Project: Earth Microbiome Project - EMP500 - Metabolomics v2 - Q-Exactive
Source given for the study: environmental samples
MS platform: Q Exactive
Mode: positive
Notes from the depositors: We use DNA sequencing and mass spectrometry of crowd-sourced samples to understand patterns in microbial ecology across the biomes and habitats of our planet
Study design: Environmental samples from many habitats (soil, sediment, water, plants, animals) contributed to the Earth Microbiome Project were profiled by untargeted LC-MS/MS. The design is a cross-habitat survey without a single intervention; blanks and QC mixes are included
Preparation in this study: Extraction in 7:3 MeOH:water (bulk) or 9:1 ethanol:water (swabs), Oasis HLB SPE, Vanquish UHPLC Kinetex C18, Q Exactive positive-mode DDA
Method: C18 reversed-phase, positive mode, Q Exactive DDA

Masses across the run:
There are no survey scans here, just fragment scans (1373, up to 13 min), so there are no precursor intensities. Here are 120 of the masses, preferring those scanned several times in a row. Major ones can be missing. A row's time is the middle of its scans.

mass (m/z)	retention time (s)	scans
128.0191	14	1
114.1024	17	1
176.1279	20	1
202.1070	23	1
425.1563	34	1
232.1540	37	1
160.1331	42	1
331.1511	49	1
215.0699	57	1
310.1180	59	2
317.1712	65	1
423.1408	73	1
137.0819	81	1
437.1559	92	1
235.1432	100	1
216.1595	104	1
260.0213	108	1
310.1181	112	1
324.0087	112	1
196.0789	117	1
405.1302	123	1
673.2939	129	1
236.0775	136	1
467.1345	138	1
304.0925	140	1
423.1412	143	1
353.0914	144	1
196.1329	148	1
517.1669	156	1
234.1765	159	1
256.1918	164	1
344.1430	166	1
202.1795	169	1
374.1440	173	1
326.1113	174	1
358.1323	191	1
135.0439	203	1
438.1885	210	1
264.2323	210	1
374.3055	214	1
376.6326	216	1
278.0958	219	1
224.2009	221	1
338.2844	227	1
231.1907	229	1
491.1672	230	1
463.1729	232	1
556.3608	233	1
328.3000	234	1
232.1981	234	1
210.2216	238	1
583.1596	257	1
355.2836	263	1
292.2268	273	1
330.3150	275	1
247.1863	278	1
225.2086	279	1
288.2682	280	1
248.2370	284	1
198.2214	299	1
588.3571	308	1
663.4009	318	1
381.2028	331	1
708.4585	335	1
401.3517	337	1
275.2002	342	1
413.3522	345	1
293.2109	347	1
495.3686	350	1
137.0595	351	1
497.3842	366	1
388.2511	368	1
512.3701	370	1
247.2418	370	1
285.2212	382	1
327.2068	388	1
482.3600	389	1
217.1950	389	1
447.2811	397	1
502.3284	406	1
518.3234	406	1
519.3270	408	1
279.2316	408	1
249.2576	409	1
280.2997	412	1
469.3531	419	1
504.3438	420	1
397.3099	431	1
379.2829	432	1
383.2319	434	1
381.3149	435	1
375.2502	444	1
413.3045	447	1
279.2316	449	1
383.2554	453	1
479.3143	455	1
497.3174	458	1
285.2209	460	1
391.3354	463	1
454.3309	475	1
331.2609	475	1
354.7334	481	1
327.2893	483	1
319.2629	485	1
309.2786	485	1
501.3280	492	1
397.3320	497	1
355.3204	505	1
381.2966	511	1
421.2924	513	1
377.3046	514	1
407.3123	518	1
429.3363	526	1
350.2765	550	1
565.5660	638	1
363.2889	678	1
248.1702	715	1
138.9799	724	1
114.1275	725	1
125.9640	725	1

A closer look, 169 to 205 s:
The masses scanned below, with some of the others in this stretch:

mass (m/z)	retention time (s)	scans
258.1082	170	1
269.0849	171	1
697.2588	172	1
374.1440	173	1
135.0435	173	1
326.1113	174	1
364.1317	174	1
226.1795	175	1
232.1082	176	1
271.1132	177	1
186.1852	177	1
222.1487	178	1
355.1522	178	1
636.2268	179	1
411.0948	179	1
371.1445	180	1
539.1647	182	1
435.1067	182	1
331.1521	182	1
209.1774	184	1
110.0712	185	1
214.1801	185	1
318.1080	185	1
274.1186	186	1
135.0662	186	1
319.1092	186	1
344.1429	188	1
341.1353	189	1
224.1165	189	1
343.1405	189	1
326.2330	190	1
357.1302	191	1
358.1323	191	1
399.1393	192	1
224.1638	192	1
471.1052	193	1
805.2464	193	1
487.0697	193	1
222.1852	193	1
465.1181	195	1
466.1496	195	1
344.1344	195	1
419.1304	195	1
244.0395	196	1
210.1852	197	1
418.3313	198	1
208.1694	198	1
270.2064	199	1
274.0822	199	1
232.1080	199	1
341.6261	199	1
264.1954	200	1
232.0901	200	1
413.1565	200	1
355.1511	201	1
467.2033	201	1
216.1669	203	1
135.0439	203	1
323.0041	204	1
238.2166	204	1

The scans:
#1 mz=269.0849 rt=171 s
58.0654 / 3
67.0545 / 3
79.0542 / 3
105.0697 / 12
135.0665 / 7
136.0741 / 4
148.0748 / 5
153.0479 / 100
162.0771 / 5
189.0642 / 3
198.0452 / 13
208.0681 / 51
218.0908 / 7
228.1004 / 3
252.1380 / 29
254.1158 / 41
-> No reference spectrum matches. No confident formula. Fragments with one fitting formula: 162.0771 C7H8N5+, 105.0697 C8H9+.

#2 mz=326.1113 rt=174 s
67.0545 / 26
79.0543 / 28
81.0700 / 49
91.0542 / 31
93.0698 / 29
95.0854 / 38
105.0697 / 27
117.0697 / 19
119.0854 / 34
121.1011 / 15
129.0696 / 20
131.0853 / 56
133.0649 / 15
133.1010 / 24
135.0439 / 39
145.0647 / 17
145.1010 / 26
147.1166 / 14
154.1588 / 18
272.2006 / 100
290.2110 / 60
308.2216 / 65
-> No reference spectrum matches. No confident formula. Fragments with one fitting formula: 147.1166 C11H15+, 145.1010 C11H13+, 133.1010 C10H13+, 131.0853 C10H11+, 129.0696 C10H9+, 119.0854 C9H11+, 117.0697 C9H9+, 105.0697 C8H9+, 95.0854 C7H11+, 93.0698 C7H9+, 91.0542 C7H7+, 81.0700 C6H9+, 79.0543 C6H7+, 67.0545 C5H7+. Commonly read as 91.0542 (benzyl or tropylium), though other structures fit.

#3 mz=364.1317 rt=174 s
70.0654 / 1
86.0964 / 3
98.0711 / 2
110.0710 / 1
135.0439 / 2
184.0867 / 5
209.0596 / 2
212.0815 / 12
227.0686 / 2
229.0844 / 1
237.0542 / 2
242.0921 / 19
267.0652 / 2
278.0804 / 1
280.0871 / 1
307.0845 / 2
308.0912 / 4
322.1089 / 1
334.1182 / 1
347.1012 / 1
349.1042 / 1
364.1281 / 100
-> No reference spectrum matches. No confident formula. Fragments with one fitting formula: 110.0710 C5H8N3+, 98.0711 C4H8N3+, 86.0964 C5H12N+, 70.0654 C4H8N+. Commonly read as 86.0964 (leucine or isoleucine immonium), though other structures fit.

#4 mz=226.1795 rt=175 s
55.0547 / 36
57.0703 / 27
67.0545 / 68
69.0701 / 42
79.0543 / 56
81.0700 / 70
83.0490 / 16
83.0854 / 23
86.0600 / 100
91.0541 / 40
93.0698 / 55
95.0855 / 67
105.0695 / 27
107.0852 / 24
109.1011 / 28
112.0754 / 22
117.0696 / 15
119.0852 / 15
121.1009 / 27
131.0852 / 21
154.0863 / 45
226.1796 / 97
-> The ion is C13H24NO2+.
Assigned peaks:
- 55.0547 C4H7+ loss of C9H17NO2
- 57.0703 C4H9+ loss of C9H15NO2
- 67.0545 C5H7+ loss of C8H17NO2
- 69.0701 C5H9+ loss of C8H15NO2
- 79.0543 C6H7+ loss of C7H17NO2
- 81.0700 C6H9+ loss of C7H15NO2
- 83.0490 C5H7O+ loss of C8H17NO
- 83.0854 C6H11+ loss of C7H13NO2
- 86.0600 C4H8NO+ loss of C9H16O
- 91.0541 C7H7+
- 93.0698 C7H9+ loss of C6H15NO2
- 95.0855 C7H11+ loss of C6H13NO2
- 105.0695 C8H9+
- 107.0852 C8H11+ loss of C5H13NO2
- 109.1011 C8H13+ loss of C5H11NO2
- 112.0754 C6H10NO+ loss of C7H14O
- 117.0696 C9H9+
- 119.0852 C9H11+
- 131.0852 C10H11+
- 154.0863 C8H12NO2+ loss of C5H12
- 226.1796 C13H24NO2+ precursor

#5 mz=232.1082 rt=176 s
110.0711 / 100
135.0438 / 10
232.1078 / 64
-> Ion C12H14N3O2+, likely [M+H]+ of C12H13N3O2; structure open. Class: Benzodioxoles.
Chance of each structure for C12H13N3O2 [M+H]+:
- 0.22 Preclathridine A, Cn1cc(Cc2ccc3c(c2)OCO3)nc1N
- 0.22 4-(1,3-benzodioxol-5-ylmethyl)-5-methyl-1H-imidazol-2-amine, Cc1[nH]c(N)nc1Cc1ccc2c(c1)OCO2
- 0.56 something else
Assigned peaks:
- 110.0711 C5H8N3+ loss of C7H6O2
- 135.0438 C8H7O2+ loss of C4H7N3
- 232.1078 C12H14N3O2+ precursor

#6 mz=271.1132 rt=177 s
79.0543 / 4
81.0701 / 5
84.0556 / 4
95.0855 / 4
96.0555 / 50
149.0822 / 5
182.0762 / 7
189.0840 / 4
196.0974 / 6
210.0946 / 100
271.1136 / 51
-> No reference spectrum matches. No confident formula. Fragments with one fitting formula: 96.0555 C4H6N3+.

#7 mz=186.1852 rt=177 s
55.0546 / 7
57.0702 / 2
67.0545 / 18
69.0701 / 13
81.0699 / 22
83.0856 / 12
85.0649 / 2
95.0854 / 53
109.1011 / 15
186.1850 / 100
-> The ion is C11H24NO+.
Assigned peaks:
- 55.0546 C4H7+ loss of C7H17NO
- 57.0702 C4H9+ loss of C7H15NO
- 67.0545 C5H7+
- 69.0701 C5H9+ loss of C6H15NO
- 81.0699 C6H9+
- 83.0856 C6H11+ loss of C5H13NO
- 95.0854 C7H11+
- 109.1011 C8H13+
- 186.1850 C11H24NO+ precursor

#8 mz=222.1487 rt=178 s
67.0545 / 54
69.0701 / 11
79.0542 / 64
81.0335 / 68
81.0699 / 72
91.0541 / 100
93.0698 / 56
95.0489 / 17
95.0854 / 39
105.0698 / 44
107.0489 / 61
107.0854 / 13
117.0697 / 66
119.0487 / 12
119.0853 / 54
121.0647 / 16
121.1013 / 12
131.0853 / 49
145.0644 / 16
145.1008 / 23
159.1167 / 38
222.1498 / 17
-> The ion is C13H20NO2+.
Assigned peaks:
- 67.0545 C5H7+ loss of C8H13NO2
- 69.0701 C5H9+ loss of C8H11NO2
- 79.0542 C6H7+ loss of C7H13NO2
- 81.0335 C5H5O+ loss of C8H15NO
- 81.0699 C6H9+ loss of C7H11NO2
- 91.0541 C7H7+ loss of C6H13NO2
- 93.0698 C7H9+ loss of C6H11NO2
- 95.0489 C6H7O+ loss of C7H13NO
- 95.0854 C7H11+ loss of C6H9NO2
- 105.0698 C8H9+ loss of C5H11NO2
- 107.0489 C7H7O+ loss of C6H13NO
- 107.0854 C8H11+ loss of C5H9NO2
- 117.0697 C9H9+ loss of C4H11NO2
- 119.0487 C8H7O+ loss of C5H13NO
- 119.0853 C9H11+ loss of C4H9NO2
- 121.0647 C8H9O+ loss of C5H11NO
- 131.0853 C10H11+ loss of C3H9NO2
- 145.0644 C10H9O+
- 145.1008 C11H13+ loss of C2H7NO2
- 159.1167 C12H15+ loss of CH5NO2
- 222.1498 C13H20NO2+ precursor

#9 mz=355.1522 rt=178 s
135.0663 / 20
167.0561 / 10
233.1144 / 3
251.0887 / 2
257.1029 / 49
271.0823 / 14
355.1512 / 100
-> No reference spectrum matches. No confident formula. Fragments with one fitting formula: 167.0561 C6H7N4O2+, 135.0663 C6H7N4+.

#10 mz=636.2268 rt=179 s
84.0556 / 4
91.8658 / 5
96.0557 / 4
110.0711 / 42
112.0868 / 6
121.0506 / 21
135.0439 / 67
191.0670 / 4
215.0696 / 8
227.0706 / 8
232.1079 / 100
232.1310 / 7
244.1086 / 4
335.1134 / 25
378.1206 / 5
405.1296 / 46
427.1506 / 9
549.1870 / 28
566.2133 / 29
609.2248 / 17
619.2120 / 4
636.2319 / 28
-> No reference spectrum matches. No confident formula. Fragments with one fitting formula: 121.0506 C5H5N4+, 112.0868 C5H10N3+, 110.0711 C5H8N3+. Commonly read as 110.0711 (histidine immonium), though other structures fit.

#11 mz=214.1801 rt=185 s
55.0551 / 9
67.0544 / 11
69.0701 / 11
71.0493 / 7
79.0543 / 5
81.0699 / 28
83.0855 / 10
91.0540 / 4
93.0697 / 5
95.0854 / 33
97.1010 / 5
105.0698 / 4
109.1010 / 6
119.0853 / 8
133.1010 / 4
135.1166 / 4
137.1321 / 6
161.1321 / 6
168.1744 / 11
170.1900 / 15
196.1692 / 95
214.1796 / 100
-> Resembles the [M+H]+ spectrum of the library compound (CCCC(C)CC(CN)CC(=O)O, m/z 188.1645); the precursor differs by +C2H2. Likely C12H23NO2, observed as [M+H]+. Treat the relationship as a lead only.
Assigned peaks:
- 55.0551 C4H7+ loss of C8H17NO2
- 67.0544 C5H7+ loss of C7H17NO2
- 69.0701 C5H9+ loss of C7H15NO2
- 71.0493 C4H7O+ loss of C8H17NO
- 79.0543 C6H7+
- 81.0699 C6H9+ loss of C6H15NO2
- 83.0855 C6H11+ loss of C6H13NO2
- 93.0697 C7H9+
- 95.0854 C7H11+ loss of C5H13NO2
- 97.1010 C7H13+ loss of C5H11NO2
- 105.0698 C8H9+
- 109.1010 C8H13+ loss of C4H11NO2
- 119.0853 C9H11+
- 133.1010 C10H13+
- 135.1166 C10H15+
- 137.1321 C10H17+ loss of C2H7NO2
- 161.1321 C12H17+ loss of 2 H2O + NH3
- 196.1692 C12H22NO+ loss of H2O
- 214.1796 C12H24NO2+ precursor

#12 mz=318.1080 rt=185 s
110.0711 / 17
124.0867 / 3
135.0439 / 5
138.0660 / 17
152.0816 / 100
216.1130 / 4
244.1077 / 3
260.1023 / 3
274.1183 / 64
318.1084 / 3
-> Tentative composition C15H16N3O5+. Another ion of the same compound would help confirm this.
Assigned peaks:
- 110.0711 C5H8N3+
- 135.0439 C8H7O2+ loss of C7H9N3O3
- 138.0660 C6H8N3O+ loss of C9H8O4
- 152.0816 C7H10N3O+ loss of C8H6O4
- 216.1130 C12H14N3O+ loss of C3H2O4
- 274.1183 C14H16N3O3+ loss of CO2
- 318.1084 C15H16N3O5+ precursor

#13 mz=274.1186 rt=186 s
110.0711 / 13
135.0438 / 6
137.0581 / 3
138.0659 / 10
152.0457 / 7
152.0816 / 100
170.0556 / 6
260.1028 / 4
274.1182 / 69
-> Tentative composition C14H16N3O3+. Another ion of the same compound would help confirm this.
Assigned peaks:
- 110.0711 C5H8N3+ loss of C9H8O3
- 135.0438 C8H7O2+ loss of C6H9N3O
- 138.0659 C6H8N3O+ loss of C8H8O2
- 152.0457 C6H6N3O2+ loss of C8H10O
- 152.0816 C7H10N3O+ loss of C7H6O2
- 170.0556 C6H8N3O3+ loss of C8H8
- 274.1182 C14H16N3O3+ precursor

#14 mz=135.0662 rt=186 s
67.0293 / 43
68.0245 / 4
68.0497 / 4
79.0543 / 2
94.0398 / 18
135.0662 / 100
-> The ion is C6H7N4+.
Assigned peaks:
- 67.0293 C3H3N2+ loss of C3H4N2
- 68.0497 C4H6N+ loss of C2HN3
- 94.0398 C4H4N3+ loss of C2H3N
- 135.0662 C6H7N4+ precursor

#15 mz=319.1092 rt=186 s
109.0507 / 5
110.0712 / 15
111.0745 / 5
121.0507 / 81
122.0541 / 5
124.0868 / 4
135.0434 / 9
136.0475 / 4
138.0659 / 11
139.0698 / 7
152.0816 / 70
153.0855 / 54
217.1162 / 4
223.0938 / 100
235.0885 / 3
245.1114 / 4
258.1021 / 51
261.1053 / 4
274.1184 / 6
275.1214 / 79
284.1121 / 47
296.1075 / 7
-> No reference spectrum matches. No confident formula. Fragments with one fitting formula: 110.0712 C5H8N3+, 109.0507 C4H5N4+.

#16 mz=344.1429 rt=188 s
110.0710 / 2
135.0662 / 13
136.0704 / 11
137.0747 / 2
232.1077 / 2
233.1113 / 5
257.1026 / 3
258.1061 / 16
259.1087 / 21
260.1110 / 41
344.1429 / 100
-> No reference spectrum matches. No confident formula. Fragments with one fitting formula: 135.0662 C6H7N4+, 110.0710 C5H8N3+.

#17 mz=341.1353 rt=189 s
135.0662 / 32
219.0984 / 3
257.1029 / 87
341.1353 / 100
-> Ion C16H17N6O3+, likely [M+H]+ of C16H16N6O3; structure open.
Chance of each structure for C16H16N6O3 [M+H]+:
- 0.14 clathridimine, CN1C(=N)NC(=Nc2nc(Cc3ccc4c(c3)OCO4)cn2C)C1=O
- 0.05 Cc1noc(CNc2ncc(Cc3ccc4c(c3)OCO4)c(N)n2)n1 (in silico)
- 0.81 something else
Assigned peaks:
- 135.0662 C6H7N4+
- 257.1029 C13H13N4O2+ loss of C3H4N2O
- 341.1353 C16H17N6O3+ precursor

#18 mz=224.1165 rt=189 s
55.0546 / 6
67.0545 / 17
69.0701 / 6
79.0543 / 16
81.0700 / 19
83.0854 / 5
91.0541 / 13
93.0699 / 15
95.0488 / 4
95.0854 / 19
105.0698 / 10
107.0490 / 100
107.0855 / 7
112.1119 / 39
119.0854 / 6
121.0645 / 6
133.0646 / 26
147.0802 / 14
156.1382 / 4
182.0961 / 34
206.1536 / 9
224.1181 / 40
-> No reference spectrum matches. No confident formula. Fragments with one fitting formula: 119.0854 C9H11+, 112.1119 C7H14N+, 107.0855 C8H11+, 105.0698 C8H9+, 95.0854 C7H11+, 93.0699 C7H9+, 91.0541 C7H7+, 83.0854 C6H11+, 81.0700 C6H9+, 79.0543 C6H7+, 69.0701 C5H9+, 67.0545 C5H7+, 55.0546 C4H7+.

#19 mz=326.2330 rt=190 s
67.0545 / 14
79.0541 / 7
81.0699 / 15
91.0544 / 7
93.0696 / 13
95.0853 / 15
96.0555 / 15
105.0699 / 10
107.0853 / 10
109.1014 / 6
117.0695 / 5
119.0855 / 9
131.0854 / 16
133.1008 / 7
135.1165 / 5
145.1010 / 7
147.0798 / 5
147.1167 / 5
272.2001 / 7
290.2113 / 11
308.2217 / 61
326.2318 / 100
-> Tentative composition C18H32NO4+.
Assigned peaks:
- 67.0545 C5H7+
- 79.0541 C6H7+
- 81.0699 C6H9+
- 91.0544 C7H7+
- 93.0696 C7H9+
- 95.0853 C7H11+
- 105.0699 C8H9+
- 107.0853 C8H11+
- 109.1014 C8H13+
- 117.0695 C9H9+
- 119.0855 C9H11+
- 131.0854 C10H11+
- 133.1008 C10H13+ loss of C8H19NO4
- 135.1165 C10H15+ loss of C8H17NO4
- 145.1010 C11H13+
- 147.0798 C10H11O+
- 147.1167 C11H15+ loss of C7H17NO4
- 272.2001 C18H26NO+ loss of 3 H2O
- 290.2113 C18H28NO2+ loss of 2 H2O
- 308.2217 C18H30NO3+ loss of H2O
- 326.2318 C18H32NO4+ precursor

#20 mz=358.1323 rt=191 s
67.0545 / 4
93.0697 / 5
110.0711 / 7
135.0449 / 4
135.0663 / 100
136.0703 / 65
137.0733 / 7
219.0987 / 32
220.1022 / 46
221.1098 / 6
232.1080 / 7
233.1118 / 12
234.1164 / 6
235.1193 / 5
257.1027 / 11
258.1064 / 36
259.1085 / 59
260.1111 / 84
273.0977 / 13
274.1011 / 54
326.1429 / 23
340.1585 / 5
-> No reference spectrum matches. No confident formula. Fragments with one fitting formula: 135.0663 C6H7N4+, 110.0711 C5H8N3+, 93.0697 C7H9+.

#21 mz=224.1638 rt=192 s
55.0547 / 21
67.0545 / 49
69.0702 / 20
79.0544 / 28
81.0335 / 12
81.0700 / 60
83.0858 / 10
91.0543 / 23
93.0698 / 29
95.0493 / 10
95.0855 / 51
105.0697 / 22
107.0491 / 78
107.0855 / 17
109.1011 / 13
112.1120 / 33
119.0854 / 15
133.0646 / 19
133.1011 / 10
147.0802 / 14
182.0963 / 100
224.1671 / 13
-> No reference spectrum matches. No confident formula. Fragments with one fitting formula: 133.1011 C10H13+, 119.0854 C9H11+, 112.1120 C7H14N+, 109.1011 C8H13+, 107.0855 C8H11+, 107.0491 C7H7O+, 105.0697 C8H9+, 95.0855 C7H11+, 95.0493 C6H7O+, 93.0698 C7H9+, 91.0543 C7H7+, 83.0858 C6H11+, 81.0700 C6H9+, 81.0335 C5H5O+, 79.0544 C6H7+, 69.0702 C5H9+, 67.0545 C5H7+. Commonly read as 91.0543 (benzyl or tropylium), though other structures fit.

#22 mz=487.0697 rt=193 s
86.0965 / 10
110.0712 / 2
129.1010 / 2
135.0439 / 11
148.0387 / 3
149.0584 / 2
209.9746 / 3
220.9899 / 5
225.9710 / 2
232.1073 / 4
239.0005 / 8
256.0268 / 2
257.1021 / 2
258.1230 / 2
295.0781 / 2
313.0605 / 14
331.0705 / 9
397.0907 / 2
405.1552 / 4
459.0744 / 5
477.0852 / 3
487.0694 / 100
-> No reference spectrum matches. No confident formula. Mass differences fit CO to 459.0744. Fragments with one fitting formula: 148.0387 C8H6NO2+, 110.0712 C5H8N3+, 86.0965 C5H12N+. Commonly read as 110.0712 (histidine immonium), 86.0965 (leucine or isoleucine immonium), though other structures fit.

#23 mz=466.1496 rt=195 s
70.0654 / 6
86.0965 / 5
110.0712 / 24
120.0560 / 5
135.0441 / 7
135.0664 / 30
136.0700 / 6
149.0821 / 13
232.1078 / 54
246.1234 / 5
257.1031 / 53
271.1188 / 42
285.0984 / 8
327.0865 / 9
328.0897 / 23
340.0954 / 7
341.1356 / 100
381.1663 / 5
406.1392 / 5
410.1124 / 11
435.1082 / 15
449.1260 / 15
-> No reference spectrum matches. Formula candidates: C18H24N7O6S+, score 0.17. Mass differences fit CH5N to 435.1082. Fragments with one fitting formula: 149.0821 C7H9N4+, 135.0664 C6H7N4+, 120.0560 C6H6N3+, 110.0712 C5H8N3+, 86.0965 C5H12N+, 70.0654 C4H8N+. Commonly read as 110.0712 (histidine immonium), though other structures fit.

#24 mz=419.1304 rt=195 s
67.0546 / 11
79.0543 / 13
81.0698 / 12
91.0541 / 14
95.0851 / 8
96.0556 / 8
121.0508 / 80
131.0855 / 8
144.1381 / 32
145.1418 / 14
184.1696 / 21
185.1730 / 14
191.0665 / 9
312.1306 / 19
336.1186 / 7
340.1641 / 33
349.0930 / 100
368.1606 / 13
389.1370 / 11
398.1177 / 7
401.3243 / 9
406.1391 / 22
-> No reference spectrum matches. No confident formula. Fragments with one fitting formula: 144.1381 C8H18NO+, 131.0855 C10H11+, 121.0508 C5H5N4+, 96.0556 C4H6N3+, 95.0851 C7H11+, 91.0541 C7H7+, 81.0698 C6H9+, 79.0543 C6H7+, 67.0546 C5H7+.

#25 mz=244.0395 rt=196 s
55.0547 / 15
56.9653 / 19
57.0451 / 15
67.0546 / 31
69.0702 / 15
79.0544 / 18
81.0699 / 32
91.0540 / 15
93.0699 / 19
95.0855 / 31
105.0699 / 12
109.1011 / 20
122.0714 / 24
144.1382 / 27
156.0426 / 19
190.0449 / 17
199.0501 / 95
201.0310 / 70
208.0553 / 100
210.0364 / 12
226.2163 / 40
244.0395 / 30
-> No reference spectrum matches. No confident formula. Fragments with one fitting formula: 122.0714 C6H8N3+, 93.0699 C7H9+, 91.0540 C7H7+, 81.0699 C6H9+, 79.0544 C6H7+, 69.0702 C5H9+, 67.0546 C5H7+. Commonly read as 91.0540 (benzyl or tropylium), though other structures fit.

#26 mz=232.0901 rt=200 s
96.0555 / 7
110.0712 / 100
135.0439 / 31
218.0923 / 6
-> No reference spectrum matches. No confident formula. Fragments with one fitting formula: 96.0555 C4H6N3+.

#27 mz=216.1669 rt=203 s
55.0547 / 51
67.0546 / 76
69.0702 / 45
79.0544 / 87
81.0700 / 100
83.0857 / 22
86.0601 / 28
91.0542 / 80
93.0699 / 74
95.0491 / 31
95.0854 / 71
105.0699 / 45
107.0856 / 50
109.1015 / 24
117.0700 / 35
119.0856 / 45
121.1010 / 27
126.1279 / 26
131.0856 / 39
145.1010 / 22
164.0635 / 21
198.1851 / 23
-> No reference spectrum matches. No confident formula.

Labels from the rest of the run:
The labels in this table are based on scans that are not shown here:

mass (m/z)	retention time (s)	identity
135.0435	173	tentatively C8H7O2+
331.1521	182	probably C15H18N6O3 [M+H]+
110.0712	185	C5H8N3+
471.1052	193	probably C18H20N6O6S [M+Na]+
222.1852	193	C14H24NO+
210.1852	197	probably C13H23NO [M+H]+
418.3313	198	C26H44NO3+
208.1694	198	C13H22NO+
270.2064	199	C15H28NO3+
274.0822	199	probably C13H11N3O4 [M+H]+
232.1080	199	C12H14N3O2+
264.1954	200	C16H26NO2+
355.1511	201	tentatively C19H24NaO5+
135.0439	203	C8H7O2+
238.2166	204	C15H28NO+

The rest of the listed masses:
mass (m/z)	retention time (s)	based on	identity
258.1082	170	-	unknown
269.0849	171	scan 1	unknown
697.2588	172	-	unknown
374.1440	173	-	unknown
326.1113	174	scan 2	unknown
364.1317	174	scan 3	unknown
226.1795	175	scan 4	C13H24NO2+
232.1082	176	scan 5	probably C12H13N3O2 [M+H]+
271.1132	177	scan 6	unknown
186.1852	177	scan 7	C11H24NO+
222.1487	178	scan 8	C13H20NO2+
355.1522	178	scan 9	unknown
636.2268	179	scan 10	unknown
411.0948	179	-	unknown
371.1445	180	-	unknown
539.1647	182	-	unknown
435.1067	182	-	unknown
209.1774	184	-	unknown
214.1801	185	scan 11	probably C12H23NO2 [M+H]+
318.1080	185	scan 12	tentatively C15H16N3O5+
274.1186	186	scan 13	tentatively C14H16N3O3+
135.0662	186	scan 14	C6H7N4+
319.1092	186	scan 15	unknown
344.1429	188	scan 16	unknown
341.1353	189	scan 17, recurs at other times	probably C16H16N6O3 [M+H]+ (perhaps background, or a peak's tail)
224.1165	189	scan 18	unknown
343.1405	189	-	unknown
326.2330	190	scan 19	tentatively C18H32NO4+
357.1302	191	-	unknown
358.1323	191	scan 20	unknown
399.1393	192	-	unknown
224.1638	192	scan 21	unknown
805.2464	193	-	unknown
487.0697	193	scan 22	unknown
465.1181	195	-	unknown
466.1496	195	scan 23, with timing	probably [M+NH4]+ of the molecule that gives 471.1052 (C18H20N6O6S)
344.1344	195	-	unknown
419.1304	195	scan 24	unknown
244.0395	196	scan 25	unknown
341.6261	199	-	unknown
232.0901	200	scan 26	unknown
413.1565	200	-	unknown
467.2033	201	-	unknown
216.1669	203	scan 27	unknown
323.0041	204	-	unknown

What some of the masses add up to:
- At 193 s, 2 masses probably come from one molecule, C18H20N6O6S: 471.1052 [M+Na]+ and 466.1496 [M+NH4]+.